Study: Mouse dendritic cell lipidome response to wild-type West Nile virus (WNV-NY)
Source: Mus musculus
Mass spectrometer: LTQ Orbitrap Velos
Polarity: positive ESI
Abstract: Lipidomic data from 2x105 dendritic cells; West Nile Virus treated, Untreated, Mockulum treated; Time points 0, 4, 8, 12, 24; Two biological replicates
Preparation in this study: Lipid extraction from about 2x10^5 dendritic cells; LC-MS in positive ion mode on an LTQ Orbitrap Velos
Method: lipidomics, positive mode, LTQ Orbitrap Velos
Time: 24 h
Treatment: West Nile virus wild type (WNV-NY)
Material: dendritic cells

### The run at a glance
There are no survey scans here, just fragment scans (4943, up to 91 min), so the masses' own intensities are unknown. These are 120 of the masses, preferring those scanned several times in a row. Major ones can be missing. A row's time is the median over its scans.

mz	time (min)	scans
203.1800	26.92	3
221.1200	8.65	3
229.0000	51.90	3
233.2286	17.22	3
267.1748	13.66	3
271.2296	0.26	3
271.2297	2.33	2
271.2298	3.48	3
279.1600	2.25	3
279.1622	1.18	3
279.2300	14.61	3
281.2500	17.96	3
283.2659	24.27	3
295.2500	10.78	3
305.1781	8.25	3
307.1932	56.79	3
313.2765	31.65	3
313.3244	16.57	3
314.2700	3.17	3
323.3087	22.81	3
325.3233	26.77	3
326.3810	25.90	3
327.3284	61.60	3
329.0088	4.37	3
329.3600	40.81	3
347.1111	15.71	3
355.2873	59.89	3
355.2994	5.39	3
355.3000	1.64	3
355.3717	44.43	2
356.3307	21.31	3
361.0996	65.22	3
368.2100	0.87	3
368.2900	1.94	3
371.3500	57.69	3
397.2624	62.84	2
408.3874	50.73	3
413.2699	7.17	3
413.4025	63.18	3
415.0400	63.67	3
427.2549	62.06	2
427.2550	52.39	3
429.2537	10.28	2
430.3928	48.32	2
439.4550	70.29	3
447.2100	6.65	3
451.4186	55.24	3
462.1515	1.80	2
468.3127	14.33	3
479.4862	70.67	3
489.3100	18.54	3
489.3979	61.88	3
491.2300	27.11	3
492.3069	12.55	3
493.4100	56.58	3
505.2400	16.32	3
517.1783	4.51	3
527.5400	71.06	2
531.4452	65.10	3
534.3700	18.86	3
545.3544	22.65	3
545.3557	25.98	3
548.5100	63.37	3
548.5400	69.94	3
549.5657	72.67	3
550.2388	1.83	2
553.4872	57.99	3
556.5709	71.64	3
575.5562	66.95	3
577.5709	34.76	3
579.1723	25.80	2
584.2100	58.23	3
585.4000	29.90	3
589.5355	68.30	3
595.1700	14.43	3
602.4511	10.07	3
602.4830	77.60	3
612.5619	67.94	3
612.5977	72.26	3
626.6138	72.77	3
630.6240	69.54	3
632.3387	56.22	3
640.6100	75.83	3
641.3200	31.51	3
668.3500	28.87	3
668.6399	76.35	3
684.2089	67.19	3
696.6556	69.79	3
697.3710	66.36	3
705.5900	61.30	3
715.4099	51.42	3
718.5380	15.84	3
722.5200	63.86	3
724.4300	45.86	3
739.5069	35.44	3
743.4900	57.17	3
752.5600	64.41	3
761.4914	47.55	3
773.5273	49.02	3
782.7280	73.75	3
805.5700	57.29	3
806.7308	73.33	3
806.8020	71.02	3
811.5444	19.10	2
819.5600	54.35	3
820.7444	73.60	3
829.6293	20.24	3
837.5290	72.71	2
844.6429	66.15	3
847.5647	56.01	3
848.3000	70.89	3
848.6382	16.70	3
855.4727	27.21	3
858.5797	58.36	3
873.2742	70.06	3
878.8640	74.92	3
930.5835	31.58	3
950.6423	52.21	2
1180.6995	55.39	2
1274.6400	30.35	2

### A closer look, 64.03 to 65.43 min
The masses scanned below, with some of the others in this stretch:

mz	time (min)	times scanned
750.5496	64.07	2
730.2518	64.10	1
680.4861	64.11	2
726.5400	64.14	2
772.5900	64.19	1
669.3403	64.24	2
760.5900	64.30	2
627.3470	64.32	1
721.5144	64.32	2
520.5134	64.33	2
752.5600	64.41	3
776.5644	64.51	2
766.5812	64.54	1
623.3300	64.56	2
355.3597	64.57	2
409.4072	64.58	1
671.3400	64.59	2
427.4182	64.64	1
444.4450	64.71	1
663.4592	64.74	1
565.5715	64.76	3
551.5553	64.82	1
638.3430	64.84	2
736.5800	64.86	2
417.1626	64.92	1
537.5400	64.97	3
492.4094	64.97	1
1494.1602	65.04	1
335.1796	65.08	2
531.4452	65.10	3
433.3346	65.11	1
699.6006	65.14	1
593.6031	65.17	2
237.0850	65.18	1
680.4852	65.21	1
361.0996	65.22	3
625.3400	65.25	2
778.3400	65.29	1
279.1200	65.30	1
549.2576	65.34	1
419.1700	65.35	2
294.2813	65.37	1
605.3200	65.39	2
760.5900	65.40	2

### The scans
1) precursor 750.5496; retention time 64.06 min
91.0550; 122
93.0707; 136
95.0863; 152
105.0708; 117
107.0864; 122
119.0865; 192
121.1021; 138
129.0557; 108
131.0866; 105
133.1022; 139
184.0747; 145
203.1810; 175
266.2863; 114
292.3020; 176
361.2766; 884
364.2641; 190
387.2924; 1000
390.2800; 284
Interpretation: Composition C43H77NO7P+; not identified further. (p = 1.00).
Peak assignments: 390.2800 C20H41NO4P+; 387.2924 C25H39O3+; 364.2641 C18H39NO4P+; 361.2766 C23H37O3+; 292.3020 C20H38N+; 266.2863 C18H36N+; 203.1810 C15H23+; 184.0747 C5H15NO4P+; 133.1022 C10H13+; 131.0866 C10H11+; 129.0557 C6H9O3+; 121.1021 C9H13+; 119.0865 C9H11+; 107.0864 C8H11+; 105.0708 C8H9+; 95.0863 C7H11+; 93.0707 C7H9+; 91.0550 C7H7+

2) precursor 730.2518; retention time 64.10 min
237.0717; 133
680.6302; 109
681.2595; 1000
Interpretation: Tentative formulas, best first: C34H40N3O15+ 0.13. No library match.

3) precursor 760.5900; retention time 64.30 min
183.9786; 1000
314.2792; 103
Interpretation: Composition C42H83NO8P+; not identified further. A better scan would help confirm this. (p = 0.97)

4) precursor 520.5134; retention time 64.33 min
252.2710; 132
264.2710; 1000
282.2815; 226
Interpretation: Cer 18:1;O2/16:0, C34H67NO3, [M+H-H2O]+; ceramide by its class-specific fragments.
Peak assignments: 282.2815 C18H36NO+; 264.2710 C18H34N+; 252.2710 C17H34N+

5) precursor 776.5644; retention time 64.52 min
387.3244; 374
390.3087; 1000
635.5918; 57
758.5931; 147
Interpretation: Best ion formula, uncertain: C45H79NO7P+. A better scan would help confirm this. (p = 0.78)

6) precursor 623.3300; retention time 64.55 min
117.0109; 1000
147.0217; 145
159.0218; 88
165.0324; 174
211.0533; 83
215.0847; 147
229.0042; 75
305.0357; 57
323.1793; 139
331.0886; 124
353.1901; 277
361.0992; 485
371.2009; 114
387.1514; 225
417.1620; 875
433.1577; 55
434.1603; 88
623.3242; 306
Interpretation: Tentative formulas, best first: C33H53O7P2+ 0.26. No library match.

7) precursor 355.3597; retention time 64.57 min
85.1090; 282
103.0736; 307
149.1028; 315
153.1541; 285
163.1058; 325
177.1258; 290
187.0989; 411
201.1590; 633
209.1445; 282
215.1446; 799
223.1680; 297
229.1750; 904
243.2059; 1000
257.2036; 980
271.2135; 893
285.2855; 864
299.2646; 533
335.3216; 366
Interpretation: Composition C23H47O2+; not identified further. A better scan would help confirm this. Much of the strong signal is not assigned to this ion.

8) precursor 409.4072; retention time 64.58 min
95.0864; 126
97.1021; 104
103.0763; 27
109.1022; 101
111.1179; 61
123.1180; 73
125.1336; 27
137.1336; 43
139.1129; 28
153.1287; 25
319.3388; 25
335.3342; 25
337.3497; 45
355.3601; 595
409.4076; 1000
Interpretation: Best ion formula, uncertain: C27H53O2+. Another ion of the same compound would help confirm this. (p = 0.79).
Peak assignments: 409.4076 C27H53O2+ precursor; 355.3601 C23H47O2+ (C4H6 lost); 337.3497 C23H45O+ (C4H8O lost); 335.3342 C23H43O+ (C4H10O lost); 319.3388 C23H43+ (C4H10O2 lost); 153.1287 C10H17O+; 139.1129 C9H15O+; 137.1336 C10H17+; 125.1336 C9H17+; 123.1180 C9H15+; 111.1179 C8H15+; 109.1022 C8H13+; 103.0763 C5H11O2+; 97.1021 C7H13+; 95.0864 C7H11+

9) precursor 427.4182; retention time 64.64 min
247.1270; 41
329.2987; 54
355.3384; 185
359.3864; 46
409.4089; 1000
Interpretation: Best ion formula, uncertain: C27H55O3+. (p = 0.83).
Peak assignments: 409.4089 C27H53O2+ (H2O lost)
Structure candidates for C27H54O3 [M+H]+, most likely first: methyl 26-hydroxyhexacosanoate, COC(=O)CCCCCCCCCCCCCCCCCCCCCCCCCO (11%); 2-hydroxyheptacosanoic acid, CCCCCCCCCCCCCCCCCCCCCCCCCC(O)C(=O)O (3%); none of these (86%)

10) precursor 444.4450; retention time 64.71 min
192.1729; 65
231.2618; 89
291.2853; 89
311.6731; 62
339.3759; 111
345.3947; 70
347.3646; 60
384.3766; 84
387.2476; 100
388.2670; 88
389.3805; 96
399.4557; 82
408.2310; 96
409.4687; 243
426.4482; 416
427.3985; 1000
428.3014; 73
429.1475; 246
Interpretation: Best ion formula, uncertain: C27H58NO3+. Another ion of the same compound would help confirm this.

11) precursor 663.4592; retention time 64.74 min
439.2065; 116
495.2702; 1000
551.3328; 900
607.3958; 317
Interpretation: [M+H]+ of C42H63O4P, probably Tris(2,4-di-tert-butylphenyl)phosphate, CC(C)(C)c1ccc(OP(=O)(Oc2ccc(C(C)(C)C)cc2C(C)(C)C)Oc2ccc(C(C)(C)C)cc2C(C)(C)C)c(C(C)(C)C)c1. (p = 0.80). Likely class: Organic phosphoric acids and derivatives.
Peak assignments: 607.3958 C38H56O4P+ (C4H8 lost); 551.3328 C34H48O4P+; 495.2702 C30H40O4P+; 439.2065 C26H32O4P+
Structure candidates for C42H63O4P [M+H]+, most likely first: Tris(2,4-di-tert-butylphenyl)phosphate, CC(C)(C)c1ccc(OP(=O)(Oc2ccc(C(C)(C)C)cc2C(C)(C)C)Oc2ccc(C(C)(C)C)cc2C(C)(C)C)c(C(C)(C)C)c1 (80%); tris(3,5-ditert-butylphenyl) phosphate, CC(C)(C)c1cc(OP(=O)(Oc2cc(C(C)(C)C)cc(C(C)(C)C)c2)Oc2cc(C(C)(C)C)cc(C(C)(C)C)c2)cc(C(C)(C)C)c1 (4%); none of these (16%)

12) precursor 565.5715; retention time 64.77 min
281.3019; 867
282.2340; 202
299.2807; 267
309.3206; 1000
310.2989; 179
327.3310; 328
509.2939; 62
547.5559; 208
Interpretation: Best ion formula, uncertain: C36H73N2O2+. Much of the strong signal is not assigned to this ion.

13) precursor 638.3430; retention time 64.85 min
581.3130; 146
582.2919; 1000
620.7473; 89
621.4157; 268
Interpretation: Best ion formula, uncertain: C33H54NO7P2+. Another ion of the same compound would help confirm this. (p = 0.74).
Peak assignments: 582.2919 C30H48O7P2+•

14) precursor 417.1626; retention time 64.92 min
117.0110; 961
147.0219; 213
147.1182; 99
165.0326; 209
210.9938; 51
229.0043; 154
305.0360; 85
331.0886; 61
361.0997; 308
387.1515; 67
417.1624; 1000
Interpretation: [M+H]+ of C19H30O6P2; a weak lead is CC(C)(C)c1ccc(OP2OCC3(COP(O)OC3)CO2)c(C(C)(C)C)c1 or something close to it. (p = 0.52).
Peak assignments: 417.1624 C19H31O6P2+ precursor; 387.1515 C18H29O5P2+ (CH2O lost); 361.0997 C15H23O6P2+ (C4H8 lost); 331.0886 C14H21O5P2+ (C5H10O lost); 305.0360 C11H15O6P2+; 229.0043 C5H11O6P2+; 210.9938 C5H9O5P2+; 147.1182 C11H15+; 147.0219 C5H8O3P+
Structure candidates for C19H30O6P2 [M+H]+, most likely first: CC(C)(C)c1ccc(OP2OCC3(COP(O)OC3)CO2)c(C(C)(C)C)c1 (35%); CC(C)(C)c1cccc(C(C)(C)C)c1OP1OCC2(COP(O)OC2)CO1 (in silico) (3%); none of these (62%)

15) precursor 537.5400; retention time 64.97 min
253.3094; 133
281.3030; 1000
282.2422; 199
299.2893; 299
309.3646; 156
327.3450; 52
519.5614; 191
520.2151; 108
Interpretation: Best ion formula, uncertain: C34H69N2O2+. Much of the strong signal is not assigned to this ion.

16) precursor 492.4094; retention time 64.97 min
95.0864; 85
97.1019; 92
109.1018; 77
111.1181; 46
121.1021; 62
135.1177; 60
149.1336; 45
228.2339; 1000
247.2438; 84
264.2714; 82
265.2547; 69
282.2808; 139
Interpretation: C30H54NO4+ fits the precursor's mass; [M+H]+ of C30H53NO4. Structure not assigned.
Peak assignments: 282.2808 C18H36NO+; 265.2547 C18H33O+; 264.2714 C18H34N+; 247.2438 C18H31+; 228.2339 C14H30NO+; 149.1336 C11H17+; 135.1177 C10H15+; 121.1021 C9H13+; 111.1181 C8H15+; 109.1018 C8H13+; 97.1019 C7H13+; 95.0864 C7H11+

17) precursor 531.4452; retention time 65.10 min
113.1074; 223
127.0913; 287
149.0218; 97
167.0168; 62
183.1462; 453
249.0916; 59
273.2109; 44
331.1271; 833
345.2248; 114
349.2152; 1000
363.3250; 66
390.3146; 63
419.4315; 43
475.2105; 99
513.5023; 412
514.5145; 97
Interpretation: Best ion formula, uncertain: C34H59O4+. A better scan would help confirm this. Much of the strong signal is not assigned to this ion.

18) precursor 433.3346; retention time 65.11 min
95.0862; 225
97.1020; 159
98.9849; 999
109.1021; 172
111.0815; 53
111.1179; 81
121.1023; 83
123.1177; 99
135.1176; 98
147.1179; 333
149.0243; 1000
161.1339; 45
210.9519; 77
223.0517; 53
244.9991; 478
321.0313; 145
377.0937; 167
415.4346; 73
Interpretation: Fragments with one fitting formula: 147.1179 C11H15+, 135.1176 C10H15+, 123.1177 C9H15+, 121.1023 C9H13+, 111.1179 C8H15+, 111.0815 C7H11O+, 109.1021 C8H13+, 97.1020 C7H13+, 95.0862 C7H11+. Formula: undetermined. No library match.

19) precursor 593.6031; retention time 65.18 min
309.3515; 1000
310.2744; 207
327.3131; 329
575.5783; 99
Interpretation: Best ion formula, uncertain: C38H77N2O2+. A better scan would help confirm this.

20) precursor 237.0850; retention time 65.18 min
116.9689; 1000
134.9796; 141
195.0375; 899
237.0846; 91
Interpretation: Likely calcium adduct ion: CaC8H21O3S+. (p = 0.93)

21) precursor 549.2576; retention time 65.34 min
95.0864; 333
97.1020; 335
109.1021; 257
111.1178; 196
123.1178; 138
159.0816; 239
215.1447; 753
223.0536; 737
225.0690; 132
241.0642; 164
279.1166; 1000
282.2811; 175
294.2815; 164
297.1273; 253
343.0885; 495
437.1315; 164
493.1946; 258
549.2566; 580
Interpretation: Likely formula C29H42O6P2 ([M+H]+, ion C29H43O6P2+). (p = 0.80).
Peak assignments: 549.2566 C29H43O6P2+ precursor; 493.1946 C25H35O6P2+ (C4H8 lost); 437.1315 C21H27O6P2+; 343.0885 C15H21O5P2+; 279.1166 C15H20O3P+; 225.0690 C11H14O3P+; 223.0536 C11H12O3P+; 215.1447 C15H19O+; 159.0816 C11H11O+; 123.1178 C9H15+; 111.1178 C8H15+; 109.1021 C8H13+; 97.1020 C7H13+; 95.0864 C7H11+
Structure candidates for C29H42O6P2 [M+H]+, most likely first: CC(C)(C)c1ccc(OP2OCC3(CO2)COP(Oc2ccc(C(C)(C)C)cc2C(C)(C)C)OC3)cc1 (29%); CC(C)(C)c1ccc(OP2OCC3(COP(Oc4ccccc4C(C)(C)C)OC3)CO2)c(C(C)(C)C)c1 (15%); none of these (56%)

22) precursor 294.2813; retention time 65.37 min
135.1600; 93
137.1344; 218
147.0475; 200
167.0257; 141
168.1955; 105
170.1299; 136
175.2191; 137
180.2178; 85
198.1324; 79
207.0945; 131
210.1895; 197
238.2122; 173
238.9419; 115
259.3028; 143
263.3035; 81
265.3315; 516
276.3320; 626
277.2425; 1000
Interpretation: Best ion formula, uncertain: C19H36NO+. Much of the strong signal is not assigned to this ion.

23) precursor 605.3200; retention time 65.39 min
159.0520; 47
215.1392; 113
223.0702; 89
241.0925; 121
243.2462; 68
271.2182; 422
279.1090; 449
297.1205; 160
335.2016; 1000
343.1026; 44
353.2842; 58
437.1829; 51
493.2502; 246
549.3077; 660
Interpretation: Composition C33H51O6P2+; not identified further. A better scan would help confirm this.

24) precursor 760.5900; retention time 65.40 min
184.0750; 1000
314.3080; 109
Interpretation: Likely formula C42H82NO8P ([M+H]+, ion C42H83NO8P+). (p = 0.95). Likely class: Glycerophospholipids.
Peak assignments: 314.3080 C19H40NO2+; 184.0750 C5H15NO4P+

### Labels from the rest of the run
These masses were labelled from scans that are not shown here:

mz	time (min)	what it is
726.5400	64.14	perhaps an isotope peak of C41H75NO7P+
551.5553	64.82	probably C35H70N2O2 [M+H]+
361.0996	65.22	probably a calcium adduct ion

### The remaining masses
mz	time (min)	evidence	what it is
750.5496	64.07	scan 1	C43H77NO7P+
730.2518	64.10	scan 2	not assigned
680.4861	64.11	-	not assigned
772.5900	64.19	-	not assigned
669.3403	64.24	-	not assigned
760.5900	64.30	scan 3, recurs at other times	probably C42H83NO8P+ (perhaps background, or a peak's tail)
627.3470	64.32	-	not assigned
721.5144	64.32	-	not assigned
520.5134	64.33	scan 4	Cer 18:1;O2/16:0, C34H67NO3 [M+H-H2O]+
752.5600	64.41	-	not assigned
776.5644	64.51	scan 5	tentatively C45H79NO7P+
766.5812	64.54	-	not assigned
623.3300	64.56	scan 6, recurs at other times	not assigned (perhaps background, or a peak's tail)
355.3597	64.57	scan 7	probably C23H47O2+ (the spectrum may be mixed)
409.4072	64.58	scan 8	tentatively C27H53O2+
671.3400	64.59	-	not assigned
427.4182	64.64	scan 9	tentatively C27H55O3+
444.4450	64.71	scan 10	tentatively C27H58NO3+
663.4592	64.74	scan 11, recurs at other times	likely Tris(2,4-di-tert-butylphenyl)phosphate, C42H63O4P [M+H]+, usually a lab contaminant (perhaps background, or a peak's tail)
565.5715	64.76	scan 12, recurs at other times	tentatively C36H73N2O2+ (the spectrum may be mixed) (perhaps background, or a peak's tail)
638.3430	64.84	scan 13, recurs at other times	tentatively C33H54NO7P2+ (perhaps background, or a peak's tail)
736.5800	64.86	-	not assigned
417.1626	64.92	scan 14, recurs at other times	tentatively CC(C)(C)c1ccc(OP2OCC3(COP(O)OC3)CO2)c(C(C)(C)C)c1 or an isomer, C19H30O6P2 [M+H]+, usually a lab contaminant (perhaps background, or a peak's tail)
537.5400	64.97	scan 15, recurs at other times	tentatively C34H69N2O2+ (the spectrum may be mixed) (perhaps background, or a peak's tail)
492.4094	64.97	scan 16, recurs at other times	probably C30H53NO4 [M+H]+ (perhaps background, or a peak's tail)
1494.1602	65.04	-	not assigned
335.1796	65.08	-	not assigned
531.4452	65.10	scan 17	tentatively C34H59O4+ (the spectrum may be mixed)
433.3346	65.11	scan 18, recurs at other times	not assigned (perhaps background, or a peak's tail)
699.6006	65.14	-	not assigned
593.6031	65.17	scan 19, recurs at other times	tentatively C38H77N2O2+ (perhaps background, or a peak's tail)
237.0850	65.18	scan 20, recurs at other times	probably a calcium adduct ion (perhaps background, or a peak's tail)
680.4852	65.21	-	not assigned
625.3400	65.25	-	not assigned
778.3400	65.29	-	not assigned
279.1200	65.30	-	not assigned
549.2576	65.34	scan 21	probably C29H42O6P2 [M+H]+
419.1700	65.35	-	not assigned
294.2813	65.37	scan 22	tentatively C19H36NO+ (the spectrum may be mixed)
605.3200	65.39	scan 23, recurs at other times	probably C33H51O6P2+ (perhaps background, or a peak's tail)
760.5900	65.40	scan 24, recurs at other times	probably C42H82NO8P [M+H]+ (perhaps background, or a peak's tail)